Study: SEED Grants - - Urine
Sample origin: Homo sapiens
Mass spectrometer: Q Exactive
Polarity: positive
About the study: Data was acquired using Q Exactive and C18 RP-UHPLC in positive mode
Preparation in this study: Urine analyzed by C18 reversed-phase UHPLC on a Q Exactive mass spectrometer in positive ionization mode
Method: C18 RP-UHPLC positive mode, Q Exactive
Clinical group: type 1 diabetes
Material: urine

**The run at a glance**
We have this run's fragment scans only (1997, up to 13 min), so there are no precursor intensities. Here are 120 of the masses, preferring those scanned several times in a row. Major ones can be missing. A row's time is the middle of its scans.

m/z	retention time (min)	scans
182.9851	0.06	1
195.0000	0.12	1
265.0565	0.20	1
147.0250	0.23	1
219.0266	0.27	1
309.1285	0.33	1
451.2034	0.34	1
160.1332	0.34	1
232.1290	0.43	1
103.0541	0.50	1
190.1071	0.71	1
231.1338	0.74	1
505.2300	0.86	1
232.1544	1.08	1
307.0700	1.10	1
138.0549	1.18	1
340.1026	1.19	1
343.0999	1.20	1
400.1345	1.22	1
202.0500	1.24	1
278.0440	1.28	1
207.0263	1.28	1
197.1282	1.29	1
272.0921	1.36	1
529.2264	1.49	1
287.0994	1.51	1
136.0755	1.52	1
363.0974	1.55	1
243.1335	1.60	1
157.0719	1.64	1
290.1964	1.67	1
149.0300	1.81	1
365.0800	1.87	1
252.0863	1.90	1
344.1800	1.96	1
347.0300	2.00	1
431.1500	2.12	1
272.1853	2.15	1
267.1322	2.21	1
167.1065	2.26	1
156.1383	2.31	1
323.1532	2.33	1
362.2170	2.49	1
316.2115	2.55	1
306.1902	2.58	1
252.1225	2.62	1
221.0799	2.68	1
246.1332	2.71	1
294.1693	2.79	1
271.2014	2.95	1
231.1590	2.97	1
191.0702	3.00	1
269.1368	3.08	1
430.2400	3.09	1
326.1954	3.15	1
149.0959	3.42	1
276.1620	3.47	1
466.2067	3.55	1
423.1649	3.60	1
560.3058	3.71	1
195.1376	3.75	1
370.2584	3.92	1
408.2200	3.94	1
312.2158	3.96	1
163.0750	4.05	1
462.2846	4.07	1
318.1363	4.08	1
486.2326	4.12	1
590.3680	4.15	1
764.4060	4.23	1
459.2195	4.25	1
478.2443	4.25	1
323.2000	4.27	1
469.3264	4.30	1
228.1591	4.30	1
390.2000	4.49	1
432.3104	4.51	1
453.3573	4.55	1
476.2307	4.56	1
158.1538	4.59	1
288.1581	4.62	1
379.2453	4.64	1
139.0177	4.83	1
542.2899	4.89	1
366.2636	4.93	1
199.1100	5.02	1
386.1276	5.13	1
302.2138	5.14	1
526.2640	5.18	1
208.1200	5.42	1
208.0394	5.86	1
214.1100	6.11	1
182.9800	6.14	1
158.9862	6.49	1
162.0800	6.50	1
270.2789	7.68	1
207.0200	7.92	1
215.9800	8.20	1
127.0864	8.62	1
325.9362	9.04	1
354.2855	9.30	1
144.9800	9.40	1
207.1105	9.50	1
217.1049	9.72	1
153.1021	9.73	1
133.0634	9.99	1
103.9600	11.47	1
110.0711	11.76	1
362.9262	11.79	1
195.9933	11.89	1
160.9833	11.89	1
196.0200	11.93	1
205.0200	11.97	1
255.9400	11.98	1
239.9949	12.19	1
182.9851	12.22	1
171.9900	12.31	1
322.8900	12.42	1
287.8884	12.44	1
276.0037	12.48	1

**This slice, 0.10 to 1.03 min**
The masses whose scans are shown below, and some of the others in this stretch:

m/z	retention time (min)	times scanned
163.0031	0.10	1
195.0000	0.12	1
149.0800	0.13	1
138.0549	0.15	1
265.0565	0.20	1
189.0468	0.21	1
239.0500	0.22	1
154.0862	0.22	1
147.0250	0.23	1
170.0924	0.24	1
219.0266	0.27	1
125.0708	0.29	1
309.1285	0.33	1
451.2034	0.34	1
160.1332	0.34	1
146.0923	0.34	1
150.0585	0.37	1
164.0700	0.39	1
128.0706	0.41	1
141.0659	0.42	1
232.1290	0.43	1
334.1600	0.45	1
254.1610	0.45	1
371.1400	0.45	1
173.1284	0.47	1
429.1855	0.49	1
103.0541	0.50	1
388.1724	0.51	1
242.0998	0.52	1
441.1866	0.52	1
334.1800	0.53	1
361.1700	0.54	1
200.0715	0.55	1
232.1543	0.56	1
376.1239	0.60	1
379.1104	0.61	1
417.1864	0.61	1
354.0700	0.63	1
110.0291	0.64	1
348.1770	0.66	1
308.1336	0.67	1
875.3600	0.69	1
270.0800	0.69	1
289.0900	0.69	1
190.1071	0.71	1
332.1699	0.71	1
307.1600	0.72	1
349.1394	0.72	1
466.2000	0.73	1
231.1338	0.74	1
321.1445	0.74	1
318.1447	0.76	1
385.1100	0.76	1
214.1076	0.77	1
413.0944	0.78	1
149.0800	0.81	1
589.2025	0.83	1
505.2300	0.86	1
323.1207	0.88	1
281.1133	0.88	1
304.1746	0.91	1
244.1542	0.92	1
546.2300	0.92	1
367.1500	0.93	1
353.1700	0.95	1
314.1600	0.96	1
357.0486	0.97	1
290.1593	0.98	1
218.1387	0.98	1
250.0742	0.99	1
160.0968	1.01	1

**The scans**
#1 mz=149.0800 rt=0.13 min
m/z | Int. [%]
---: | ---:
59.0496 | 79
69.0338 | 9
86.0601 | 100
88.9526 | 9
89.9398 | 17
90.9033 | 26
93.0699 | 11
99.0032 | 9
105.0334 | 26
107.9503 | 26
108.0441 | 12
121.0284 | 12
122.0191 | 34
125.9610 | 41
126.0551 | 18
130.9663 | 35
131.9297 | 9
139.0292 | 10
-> Ion C6H13O4+, likely [M+H]+ of C6H12O4; structure open. Much of the strong signal is not assigned to this ion.

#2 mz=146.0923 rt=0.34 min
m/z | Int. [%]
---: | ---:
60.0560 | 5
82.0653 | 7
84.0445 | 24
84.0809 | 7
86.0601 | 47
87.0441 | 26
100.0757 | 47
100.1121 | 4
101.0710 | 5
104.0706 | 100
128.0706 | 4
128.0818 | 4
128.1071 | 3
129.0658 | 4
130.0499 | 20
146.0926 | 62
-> Tentatively 4-guanidinobutanoic acid, NC(N)=NCCCC(=O)O (C5H11N3O2, [M+H]+).
Fragment ions: m/z 146.0926 C5H12N3O2+ (precursor) | m/z 104.0706 C4H10NO2+ (loss of CH2N2) | m/z 101.0710 C4H9N2O+ (loss of CH3NO) | m/z 87.0441 C4H7O2+ (loss of CH5N3) | m/z 86.0601 C4H8NO+ (loss of CH4N2O) | m/z 84.0445 C4H6NO+ (loss of CH6N2O)
Candidates for C5H11N3O2 [M+H]+, with the chance of each: 4-guanidinobutanoic acid, NC(N)=NCCCC(=O)O, p=55% | 4-(hydrazinylmethylideneamino)butanoic acid, NN=CNCCCC(=O)O, p=7% | other, p=38%

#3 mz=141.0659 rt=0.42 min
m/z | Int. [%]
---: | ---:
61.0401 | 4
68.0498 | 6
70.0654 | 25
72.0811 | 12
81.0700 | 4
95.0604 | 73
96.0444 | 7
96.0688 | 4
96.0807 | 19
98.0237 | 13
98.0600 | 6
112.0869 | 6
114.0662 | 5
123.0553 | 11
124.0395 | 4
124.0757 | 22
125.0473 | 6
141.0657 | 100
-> Ion C6H9N2O2+, likely [M+H]+ of C6H8N2O2; structure open.
Fragment ions: m/z 141.0657 C6H9N2O2+ (precursor) | m/z 124.0395 C6H6NO2+ (loss of NH3) | m/z 123.0553 C6H7N2O+ (loss of H2O) | m/z 98.0600 C5H8NO+ (loss of HNCO) | m/z 98.0237 C4H4NO2+ (loss of C2H5N) | m/z 96.0444 C5H6NO+ (loss of CH3NO) | m/z 95.0604 C5H7N2+ (loss of CH2O2) | m/z 70.0654 C4H8N+ (loss of C2HNO2) | m/z 68.0498 C4H6N+ (loss of C2H3NO2)

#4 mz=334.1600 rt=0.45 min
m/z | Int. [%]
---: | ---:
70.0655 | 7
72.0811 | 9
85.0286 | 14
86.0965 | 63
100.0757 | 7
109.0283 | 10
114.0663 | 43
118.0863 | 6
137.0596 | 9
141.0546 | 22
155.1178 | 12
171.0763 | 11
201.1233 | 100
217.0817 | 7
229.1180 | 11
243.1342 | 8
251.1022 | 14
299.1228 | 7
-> Ion C13H24N3O7+, likely [M+H]+ of C13H23N3O7; structure open.
Fragment ions: m/z 299.1228 C13H19N2O6+ (loss of H2O + NH3) | m/z 251.1022 C12H15N2O4+ | m/z 243.1342 C11H19N2O4+ (loss of C2H5NO3) | m/z 229.1180 C10H17N2O4+ | m/z 217.0817 C8H13N2O5+ | m/z 201.1233 C9H17N2O3+ | m/z 171.0763 C7H11N2O3+ | m/z 155.1178 C8H15N2O+ | m/z 141.0546 C7H9O3+ | m/z 137.0596 C8H9O2+ | m/z 118.0863 C5H12NO2+ | m/z 114.0663 C4H8N3O+ | m/z 109.0283 C6H5O2+ | m/z 100.0757 C5H10NO+ | m/z 86.0965 C5H12N+ | m/z 85.0286 C4H5O2+ | m/z 72.0811 C4H10N+ | m/z 70.0655 C4H8N+

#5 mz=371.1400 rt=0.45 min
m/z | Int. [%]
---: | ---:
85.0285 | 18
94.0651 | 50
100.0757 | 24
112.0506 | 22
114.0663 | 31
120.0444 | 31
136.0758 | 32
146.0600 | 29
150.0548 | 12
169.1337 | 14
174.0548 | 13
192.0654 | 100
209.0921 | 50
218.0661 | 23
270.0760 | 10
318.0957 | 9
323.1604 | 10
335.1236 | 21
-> Fragments with one fitting formula: 169.1337 C9H17N2O+, 136.0758 C8H10NO+, 114.0663 C4H8N3O+, 112.0506 C4H6N3O+, 100.0757 C5H10NO+, 94.0651 C6H8N+, 85.0285 C4H5O2+.

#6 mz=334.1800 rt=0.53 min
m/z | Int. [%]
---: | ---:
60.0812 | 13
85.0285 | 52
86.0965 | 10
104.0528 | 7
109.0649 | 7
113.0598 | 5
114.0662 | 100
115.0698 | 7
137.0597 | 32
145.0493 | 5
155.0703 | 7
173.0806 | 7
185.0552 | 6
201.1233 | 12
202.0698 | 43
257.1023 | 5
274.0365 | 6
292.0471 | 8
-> Fragments with one fitting formula: 155.0703 C8H11O3+, 114.0662 C4H8N3O+, 113.0598 C6H9O2+, 109.0649 C7H9O+, 86.0965 C5H12N+, 85.0285 C4H5O2+, 60.0812 C3H10N+.

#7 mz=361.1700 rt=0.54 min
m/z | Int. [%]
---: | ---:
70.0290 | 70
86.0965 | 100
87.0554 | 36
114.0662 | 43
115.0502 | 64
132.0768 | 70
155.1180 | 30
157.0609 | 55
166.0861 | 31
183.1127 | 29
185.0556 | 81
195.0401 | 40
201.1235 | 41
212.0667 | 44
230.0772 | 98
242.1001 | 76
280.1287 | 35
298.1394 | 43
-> Ion C14H25N4O7+, likely [M+H]+ of C14H24N4O7; structure open.
Fragment ions: m/z 298.1394 C13H20N3O5+ (loss of CH5NO2) | m/z 280.1287 C13H18N3O4+ | m/z 242.1001 C9H14N4O4+• | m/z 230.0772 C8H12N3O5+ | m/z 212.0667 C8H10N3O4+ | m/z 201.1235 C9H17N2O3+ | m/z 195.0401 C8H7N2O4+ | m/z 185.0556 C7H9N2O4+ | m/z 183.1127 C9H15N2O2+ | m/z 166.0861 C9H12NO2+ | m/z 157.0609 C6H9N2O3+ | m/z 155.1180 C8H15N2O+ | m/z 132.0768 C4H10N3O2+ | m/z 115.0502 C4H7N2O2+ | m/z 114.0662 C4H8N3O+ | m/z 87.0554 C3H7N2O+ | m/z 86.0965 C5H12N+ | m/z 70.0290 C3H4NO+

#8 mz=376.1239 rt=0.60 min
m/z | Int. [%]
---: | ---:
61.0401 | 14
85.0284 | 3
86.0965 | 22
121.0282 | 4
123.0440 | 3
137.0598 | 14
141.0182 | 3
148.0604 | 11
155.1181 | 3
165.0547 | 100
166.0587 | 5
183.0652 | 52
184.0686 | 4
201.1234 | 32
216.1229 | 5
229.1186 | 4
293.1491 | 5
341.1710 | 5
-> Ion formula C15H22NO10+; adduct and structure open. Likely class: Organooxygen compounds.
Fragment ions: m/z 216.1229 C10H18NO4+ | m/z 183.0652 C9H11O4+ | m/z 165.0547 C9H9O3+ | m/z 137.0598 C8H9O2+

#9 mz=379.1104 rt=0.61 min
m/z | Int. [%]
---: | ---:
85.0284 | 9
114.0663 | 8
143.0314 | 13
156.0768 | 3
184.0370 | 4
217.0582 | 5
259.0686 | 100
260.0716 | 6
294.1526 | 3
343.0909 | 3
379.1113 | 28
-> Ion C15H20N2NaO8+, likely [M+Na]+ of C15H20N2O8; structure open.
Fragment ions: m/z 379.1113 C15H20N2NaO8+ (precursor) | m/z 259.0686 C11H12N2NaO4+ | m/z 217.0582 C9H10N2NaO3+ | m/z 143.0314 C4H8NaO4+ | m/z 85.0284 C4H5O2+

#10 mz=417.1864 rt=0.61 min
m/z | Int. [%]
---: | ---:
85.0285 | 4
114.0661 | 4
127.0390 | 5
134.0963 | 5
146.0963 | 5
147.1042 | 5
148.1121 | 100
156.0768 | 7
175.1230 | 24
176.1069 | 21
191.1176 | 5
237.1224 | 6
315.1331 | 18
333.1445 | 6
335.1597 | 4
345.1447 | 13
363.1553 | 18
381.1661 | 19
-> C18H29N2O9+ fits the precursor's mass; [M+H]+ of C18H28N2O9. Structure not assigned.
Fragment ions: m/z 381.1661 C18H25N2O7+ (loss of 2 H2O) | m/z 363.1553 C18H23N2O6+ (loss of 3 H2O) | m/z 345.1447 C18H21N2O5+ | m/z 335.1597 C17H23N2O5+ | m/z 333.1445 C17H21N2O5+ | m/z 315.1331 C17H19N2O4+ | m/z 237.1224 C12H17N2O3+ | m/z 191.1176 C11H15N2O+ | m/z 176.1069 C11H14NO+ | m/z 175.1230 C11H15N2+ | m/z 148.1121 C10H14N+ | m/z 146.0963 C10H12N+ | m/z 134.0963 C9H12N+ | m/z 127.0390 C6H7O3+ | m/z 85.0285 C4H5O2+

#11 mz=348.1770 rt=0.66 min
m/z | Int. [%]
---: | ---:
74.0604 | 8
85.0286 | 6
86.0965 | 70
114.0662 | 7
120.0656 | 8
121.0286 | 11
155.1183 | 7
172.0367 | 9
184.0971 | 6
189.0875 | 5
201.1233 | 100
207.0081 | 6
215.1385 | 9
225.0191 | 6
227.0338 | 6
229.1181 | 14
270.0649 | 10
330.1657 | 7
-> Ion C14H26N3O7+, likely [M+H]+ of C14H25N3O7; structure open.
Fragment ions: m/z 330.1657 C14H24N3O6+ (loss of H2O) | m/z 229.1181 C10H17N2O4+ | m/z 215.1385 C10H19N2O3+ | m/z 201.1233 C9H17N2O3+ | m/z 189.0875 C7H13N2O4+ | m/z 184.0971 C9H14NO3+ | m/z 155.1183 C8H15N2O+ | m/z 121.0286 C7H5O2+ | m/z 120.0656 C4H10NO3+ | m/z 114.0662 C4H8N3O+ | m/z 86.0965 C5H12N+ | m/z 85.0286 C4H5O2+ | m/z 74.0604 C3H8NO+

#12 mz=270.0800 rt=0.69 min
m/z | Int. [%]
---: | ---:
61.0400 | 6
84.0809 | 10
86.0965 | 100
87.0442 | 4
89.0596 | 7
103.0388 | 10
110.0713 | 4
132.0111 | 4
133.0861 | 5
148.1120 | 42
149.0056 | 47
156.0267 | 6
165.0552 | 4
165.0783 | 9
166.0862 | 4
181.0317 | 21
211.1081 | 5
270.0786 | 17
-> Fragments with one fitting formula: 148.1120 C10H14N+, 103.0388 C4H7O3+, 89.0596 C4H9O2+, 86.0965 C5H12N+, 84.0809 C5H10N+. Ranked ion formulas (unconfirmed): C12H16NO4S+, score 0.24.

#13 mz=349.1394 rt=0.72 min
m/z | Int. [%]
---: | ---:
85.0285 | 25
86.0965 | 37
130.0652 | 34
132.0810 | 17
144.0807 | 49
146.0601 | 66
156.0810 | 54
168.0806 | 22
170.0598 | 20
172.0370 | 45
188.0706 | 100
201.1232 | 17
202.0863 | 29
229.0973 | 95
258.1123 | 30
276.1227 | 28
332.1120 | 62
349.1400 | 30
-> Ion C17H21N2O6+, likely [M+H]+ of C17H20N2O6; structure open.
Fragment ions: m/z 349.1400 C17H21N2O6+ (precursor) | m/z 332.1120 C17H18NO6+ (loss of NH3) | m/z 276.1227 C15H18NO4+ (loss of C2H3NO2) | m/z 258.1123 C15H16NO3+ (loss of C2H5NO3) | m/z 229.0973 C13H13N2O2+ | m/z 202.0863 C12H12NO2+ | m/z 201.1232 C9H17N2O3+ | m/z 188.0706 C11H10NO2+ | m/z 172.0370 C7H8O5+• | m/z 170.0598 C11H8NO+ | m/z 168.0806 C12H10N+ | m/z 156.0810 C11H10N+ | m/z 146.0601 C9H8NO+ | m/z 144.0807 C10H10N+ | m/z 132.0810 C9H10N+ | m/z 130.0652 C9H8N+ | m/z 86.0965 C5H12N+ | m/z 85.0285 C4H5O2+

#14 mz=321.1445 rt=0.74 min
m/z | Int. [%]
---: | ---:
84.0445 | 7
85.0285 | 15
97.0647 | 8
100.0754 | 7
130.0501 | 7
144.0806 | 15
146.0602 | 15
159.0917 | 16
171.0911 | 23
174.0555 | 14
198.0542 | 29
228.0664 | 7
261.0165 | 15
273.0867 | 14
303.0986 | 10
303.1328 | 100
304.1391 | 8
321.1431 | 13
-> Best ion formula, uncertain: C16H21N2O5+.
Fragment ions: m/z 321.1431 C16H21N2O5+ (precursor) | m/z 303.1328 C16H19N2O4+ (loss of H2O) | m/z 273.0867 C14H13N2O4+ | m/z 228.0664 C13H10NO3+ | m/z 174.0555 C10H8NO2+ | m/z 171.0911 C11H11N2+ | m/z 159.0917 C10H11N2+ | m/z 146.0602 C9H8NO+ | m/z 144.0806 C10H10N+ | m/z 130.0501 C5H8NO3+ | m/z 100.0754 C5H10NO+ | m/z 97.0647 C6H9O+ | m/z 85.0285 C4H5O2+ | m/z 84.0445 C4H6NO+

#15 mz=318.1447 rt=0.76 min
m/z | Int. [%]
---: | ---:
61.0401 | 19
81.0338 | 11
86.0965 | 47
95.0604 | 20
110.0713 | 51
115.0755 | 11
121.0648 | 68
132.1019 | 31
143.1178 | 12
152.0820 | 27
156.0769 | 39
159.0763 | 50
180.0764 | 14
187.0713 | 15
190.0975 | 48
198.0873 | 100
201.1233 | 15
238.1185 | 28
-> Ion C16H20N3O4+, likely [M+H]+ of C16H19N3O4; structure open. Likely class: Carboxylic acids and derivatives.
Fragment ions: m/z 238.1185 C11H16N3O3+ (loss of C5H4O) | m/z 198.0873 C8H12N3O3+ | m/z 190.0975 C10H12N3O+ | m/z 187.0713 C7H11N2O4+ | m/z 180.0764 C8H10N3O2+ | m/z 159.0763 C6H11N2O3+ | m/z 156.0769 C6H10N3O2+ | m/z 152.0820 C7H10N3O+ | m/z 143.1178 C7H15N2O+ | m/z 132.1019 C6H14NO2+ | m/z 121.0648 C8H9O+ | m/z 115.0755 C6H11O2+ | m/z 110.0713 C5H8N3+ | m/z 95.0604 C5H7N2+ | m/z 86.0965 C5H12N+ | m/z 81.0338 C5H5O+

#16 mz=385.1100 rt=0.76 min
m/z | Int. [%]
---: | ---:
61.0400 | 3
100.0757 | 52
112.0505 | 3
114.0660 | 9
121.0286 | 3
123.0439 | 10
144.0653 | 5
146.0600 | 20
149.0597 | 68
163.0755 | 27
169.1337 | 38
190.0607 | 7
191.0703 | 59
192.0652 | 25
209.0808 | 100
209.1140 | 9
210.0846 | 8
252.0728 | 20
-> Fragments with one fitting formula: 169.1337 C9H17N2O+, 144.0653 C6H10NO3+, 123.0439 C7H7O2+, 114.0660 C4H8N3O+, 100.0757 C5H10NO+. Ranked ion formulas (unconfirmed): C13H17N6O8+, score 0.32.

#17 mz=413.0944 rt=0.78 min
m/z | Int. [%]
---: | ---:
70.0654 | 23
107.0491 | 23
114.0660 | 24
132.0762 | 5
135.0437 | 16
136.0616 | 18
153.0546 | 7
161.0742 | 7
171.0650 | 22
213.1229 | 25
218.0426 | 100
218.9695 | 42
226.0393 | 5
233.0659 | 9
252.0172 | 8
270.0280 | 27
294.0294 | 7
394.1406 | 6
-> Best ion formula, uncertain: C18H18N2NaO8+. Another ion of the same compound would help confirm this.
Fragment ions: m/z 233.0659 C9H13O7+ | m/z 218.0426 C9H9NNaO4+ | m/z 171.0650 C8H11O4+ | m/z 153.0546 C8H9O3+ | m/z 135.0437 C8H7O2+ | m/z 107.0491 C7H7O+ | m/z 70.0654 C4H8N+

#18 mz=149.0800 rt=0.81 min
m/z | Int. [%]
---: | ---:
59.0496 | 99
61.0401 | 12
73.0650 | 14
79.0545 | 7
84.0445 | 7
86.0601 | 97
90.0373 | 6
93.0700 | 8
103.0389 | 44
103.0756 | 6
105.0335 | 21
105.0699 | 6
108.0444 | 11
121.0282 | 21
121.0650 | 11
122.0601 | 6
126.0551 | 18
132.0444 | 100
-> Ion C6H13O4+, likely [M+H]+ of C6H12O4; structure open.

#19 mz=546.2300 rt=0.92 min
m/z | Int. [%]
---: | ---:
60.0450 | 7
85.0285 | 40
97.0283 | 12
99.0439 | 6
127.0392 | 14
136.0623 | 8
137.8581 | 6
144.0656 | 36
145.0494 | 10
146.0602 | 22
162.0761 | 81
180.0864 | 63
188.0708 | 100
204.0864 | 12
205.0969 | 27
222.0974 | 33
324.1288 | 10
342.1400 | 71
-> Fragments with one fitting formula: 162.0761 C6H12NO4+, 144.0656 C6H10NO3+, 127.0392 C6H7O3+, 99.0439 C5H7O2+, 97.0283 C5H5O2+, 85.0285 C4H5O2+, 60.0450 C2H6NO+. Ranked ion formulas (unconfirmed): C23H36N3O12+, score 0.10.

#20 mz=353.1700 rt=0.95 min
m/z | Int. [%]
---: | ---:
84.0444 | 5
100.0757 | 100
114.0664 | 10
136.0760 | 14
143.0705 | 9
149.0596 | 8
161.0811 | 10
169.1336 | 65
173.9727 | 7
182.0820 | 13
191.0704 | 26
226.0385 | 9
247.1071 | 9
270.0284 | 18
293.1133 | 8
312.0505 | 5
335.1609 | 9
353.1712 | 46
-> Best ion formula, uncertain: C17H25N2O6+.
Fragment ions: m/z 353.1712 C17H25N2O6+ (precursor) | m/z 335.1609 C17H23N2O5+ (loss of H2O) | m/z 293.1133 C14H17N2O5+ (loss of C3H8O) | m/z 247.1071 C13H15N2O3+ | m/z 191.0704 C11H11O3+ | m/z 182.0820 C9H12NO3+ | m/z 169.1336 C9H17N2O+ | m/z 161.0811 C7H13O4+ | m/z 149.0596 C9H9O2+ | m/z 143.0705 C7H11O3+ | m/z 136.0760 C8H10NO+ | m/z 100.0757 C5H10NO+ | m/z 84.0444 C4H6NO+

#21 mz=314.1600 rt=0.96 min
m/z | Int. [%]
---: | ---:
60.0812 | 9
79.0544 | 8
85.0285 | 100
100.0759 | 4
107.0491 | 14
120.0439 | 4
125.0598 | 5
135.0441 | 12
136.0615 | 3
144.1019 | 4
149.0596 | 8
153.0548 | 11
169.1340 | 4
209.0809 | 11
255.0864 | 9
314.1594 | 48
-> Ion formula C15H24NO6+; adduct and structure open. Likely class: Fatty Acyls.
Fragment ions: m/z 314.1594 C15H24NO6+ (precursor) | m/z 255.0864 C12H15O6+ (loss of C3H9N) | m/z 209.0809 C11H13O4+ | m/z 153.0548 C8H9O3+ | m/z 149.0596 C9H9O2+ | m/z 135.0441 C8H7O2+ | m/z 125.0598 C7H9O2+ | m/z 120.0439 C7H6NO+ | m/z 107.0491 C7H7O+ | m/z 85.0285 C4H5O2+ | m/z 79.0544 C6H7+ | m/z 60.0812 C3H10N+

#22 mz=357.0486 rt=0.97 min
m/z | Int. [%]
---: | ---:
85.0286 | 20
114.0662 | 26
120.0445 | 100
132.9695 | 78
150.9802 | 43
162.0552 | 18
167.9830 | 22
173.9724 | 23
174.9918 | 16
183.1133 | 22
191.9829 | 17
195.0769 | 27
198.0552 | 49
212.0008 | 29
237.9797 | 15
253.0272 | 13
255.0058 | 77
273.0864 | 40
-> Fragments with one fitting formula: 114.0662 C4H8N3O+, 85.0286 C4H5O2+.

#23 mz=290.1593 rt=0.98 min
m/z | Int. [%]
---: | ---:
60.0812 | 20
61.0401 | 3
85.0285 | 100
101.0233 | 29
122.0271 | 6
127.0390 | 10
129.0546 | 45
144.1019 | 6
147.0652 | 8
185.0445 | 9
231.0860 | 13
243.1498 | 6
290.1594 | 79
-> CAR 6:1;O2, C13H23NO6, [M+H]+; acylcarnitine by its class-specific fragments.
Fragment ions: m/z 290.1594 C13H24NO6+ (precursor) | m/z 231.0860 C10H15O6+ (loss of C3H9N) | m/z 147.0652 C6H11O4+ | m/z 144.1019 C7H14NO2+ | m/z 129.0546 C6H9O3+ | m/z 127.0390 C6H7O3+ | m/z 101.0233 C4H5O3+ | m/z 85.0285 C4H5O2+ | m/z 60.0812 C3H10N+

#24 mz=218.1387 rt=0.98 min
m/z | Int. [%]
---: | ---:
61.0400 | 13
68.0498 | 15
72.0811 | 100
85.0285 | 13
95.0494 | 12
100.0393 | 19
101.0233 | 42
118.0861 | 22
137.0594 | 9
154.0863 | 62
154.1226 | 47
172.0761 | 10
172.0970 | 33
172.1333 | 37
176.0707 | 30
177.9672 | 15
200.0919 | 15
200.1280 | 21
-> Ion formula C10H20NO4+; adduct and structure open.
Fragment ions: m/z 200.1280 C10H18NO3+ (loss of H2O) | m/z 172.1333 C9H18NO2+ (loss of CH2O2) | m/z 172.0970 C8H14NO3+ (loss of C2H6O) | m/z 154.1226 C9H16NO+ (loss of CH2O2 + H2O) | m/z 154.0863 C8H12NO2+ | m/z 137.0594 C8H9O2+ | m/z 118.0861 C5H12NO2+ | m/z 101.0233 C4H5O3+ | m/z 100.0393 C4H6NO2+ | m/z 95.0494 C6H7O+ | m/z 85.0285 C4H5O2+ | m/z 72.0811 C4H10N+ | m/z 68.0498 C4H6N+

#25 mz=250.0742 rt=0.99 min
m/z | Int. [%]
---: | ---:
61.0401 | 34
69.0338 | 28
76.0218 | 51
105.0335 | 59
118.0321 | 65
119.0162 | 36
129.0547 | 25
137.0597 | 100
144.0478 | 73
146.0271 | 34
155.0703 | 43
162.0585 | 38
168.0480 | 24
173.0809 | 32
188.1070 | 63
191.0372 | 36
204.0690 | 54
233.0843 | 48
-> Ion C9H16NO5S+, likely [M+H]+ of C9H15NO5S; structure open.
Fragment ions: m/z 204.0690 C8H14NO3S+ (loss of CH2O2) | m/z 191.0372 C7H11O4S+ (loss of C2H5NO) | m/z 173.0809 C8H13O4+ (loss of CH3NOS) | m/z 168.0480 C8H10NOS+ | m/z 162.0585 C6H12NO2S+ (loss of C3H4O3) | m/z 155.0703 C8H11O3+ (loss of CH5NO2S) | m/z 146.0271 C5H8NO2S+ | m/z 144.0478 C6H10NOS+ | m/z 137.0597 C8H9O2+ | m/z 129.0547 C6H9O3+ | m/z 119.0162 C4H7O2S+ | m/z 118.0321 C4H8NOS+ | m/z 105.0335 C7H5O+ | m/z 76.0218 C2H6NS+ | m/z 69.0338 C4H5O+
Candidates for C9H15NO5S [M+H]+, with the chance of each: CC(=O)NC(CSCC(C)C(=O)O)C(=O)O, p=15% | 3-[(2R)-2-acetamido-2-carboxyethyl]sulfanylbutanoic acid, CC(=O)NC(CSC(C)CC(=O)O)C(=O)O, p=10% | other, p=75%

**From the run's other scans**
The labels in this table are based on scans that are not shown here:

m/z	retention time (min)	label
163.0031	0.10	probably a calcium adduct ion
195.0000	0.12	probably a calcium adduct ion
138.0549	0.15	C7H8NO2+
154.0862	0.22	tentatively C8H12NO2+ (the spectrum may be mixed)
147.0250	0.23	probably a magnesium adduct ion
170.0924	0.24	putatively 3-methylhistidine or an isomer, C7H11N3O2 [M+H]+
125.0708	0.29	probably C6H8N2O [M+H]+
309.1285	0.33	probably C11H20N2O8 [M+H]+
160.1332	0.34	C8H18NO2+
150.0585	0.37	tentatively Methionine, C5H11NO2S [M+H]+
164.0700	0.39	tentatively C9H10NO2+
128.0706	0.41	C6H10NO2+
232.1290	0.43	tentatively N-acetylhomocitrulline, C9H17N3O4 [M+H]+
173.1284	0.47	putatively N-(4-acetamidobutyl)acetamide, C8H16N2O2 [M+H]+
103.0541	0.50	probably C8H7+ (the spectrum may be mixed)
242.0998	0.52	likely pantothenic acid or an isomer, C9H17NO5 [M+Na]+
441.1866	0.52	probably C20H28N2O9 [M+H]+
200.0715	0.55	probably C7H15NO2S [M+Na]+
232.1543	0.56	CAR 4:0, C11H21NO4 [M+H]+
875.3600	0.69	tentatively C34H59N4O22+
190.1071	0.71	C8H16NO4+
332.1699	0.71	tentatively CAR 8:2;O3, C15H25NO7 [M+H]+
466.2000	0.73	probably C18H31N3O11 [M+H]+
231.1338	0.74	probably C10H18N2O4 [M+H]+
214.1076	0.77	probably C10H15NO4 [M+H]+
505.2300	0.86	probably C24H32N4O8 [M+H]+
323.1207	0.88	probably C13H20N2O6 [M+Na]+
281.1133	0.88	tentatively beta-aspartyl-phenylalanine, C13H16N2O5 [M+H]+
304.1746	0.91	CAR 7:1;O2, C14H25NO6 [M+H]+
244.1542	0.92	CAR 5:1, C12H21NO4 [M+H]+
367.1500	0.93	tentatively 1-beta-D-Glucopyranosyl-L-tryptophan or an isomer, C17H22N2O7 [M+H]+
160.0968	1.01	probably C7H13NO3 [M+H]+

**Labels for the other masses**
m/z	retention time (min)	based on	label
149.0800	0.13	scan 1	probably C6H12O4 [M+H]+ (the spectrum may be mixed)
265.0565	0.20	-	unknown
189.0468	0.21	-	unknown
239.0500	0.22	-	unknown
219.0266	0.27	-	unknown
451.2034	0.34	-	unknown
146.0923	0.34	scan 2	tentatively 4-guanidinobutanoic acid, C5H11N3O2 [M+H]+
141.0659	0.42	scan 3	probably C6H8N2O2 [M+H]+
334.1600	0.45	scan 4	probably C13H23N3O7 [M+H]+
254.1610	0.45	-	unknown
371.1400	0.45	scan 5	unknown
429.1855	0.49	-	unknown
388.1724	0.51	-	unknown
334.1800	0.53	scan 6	unknown
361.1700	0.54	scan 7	probably C14H24N4O7 [M+H]+
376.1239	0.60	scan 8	C15H22NO10+
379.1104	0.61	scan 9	probably C15H20N2O8 [M+Na]+
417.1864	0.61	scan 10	probably C18H28N2O9 [M+H]+
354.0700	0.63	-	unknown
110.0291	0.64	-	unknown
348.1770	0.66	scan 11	probably C14H25N3O7 [M+H]+
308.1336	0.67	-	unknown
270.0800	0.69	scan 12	unknown
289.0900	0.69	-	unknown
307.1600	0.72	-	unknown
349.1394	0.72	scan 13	probably C17H20N2O6 [M+H]+
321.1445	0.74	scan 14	tentatively C16H21N2O5+
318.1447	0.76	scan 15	probably C16H19N3O4 [M+H]+
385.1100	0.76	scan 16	unknown
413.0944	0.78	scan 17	tentatively C18H18N2NaO8+
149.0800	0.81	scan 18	probably C6H12O4 [M+H]+
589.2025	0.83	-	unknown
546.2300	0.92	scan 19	unknown
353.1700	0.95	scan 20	tentatively C17H25N2O6+
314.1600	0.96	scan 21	C15H24NO6+
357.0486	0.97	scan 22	unknown
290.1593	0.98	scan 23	CAR 6:1;O2, C13H23NO6 [M+H]+
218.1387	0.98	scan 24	C10H20NO4+
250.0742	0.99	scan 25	probably C9H15NO5S [M+H]+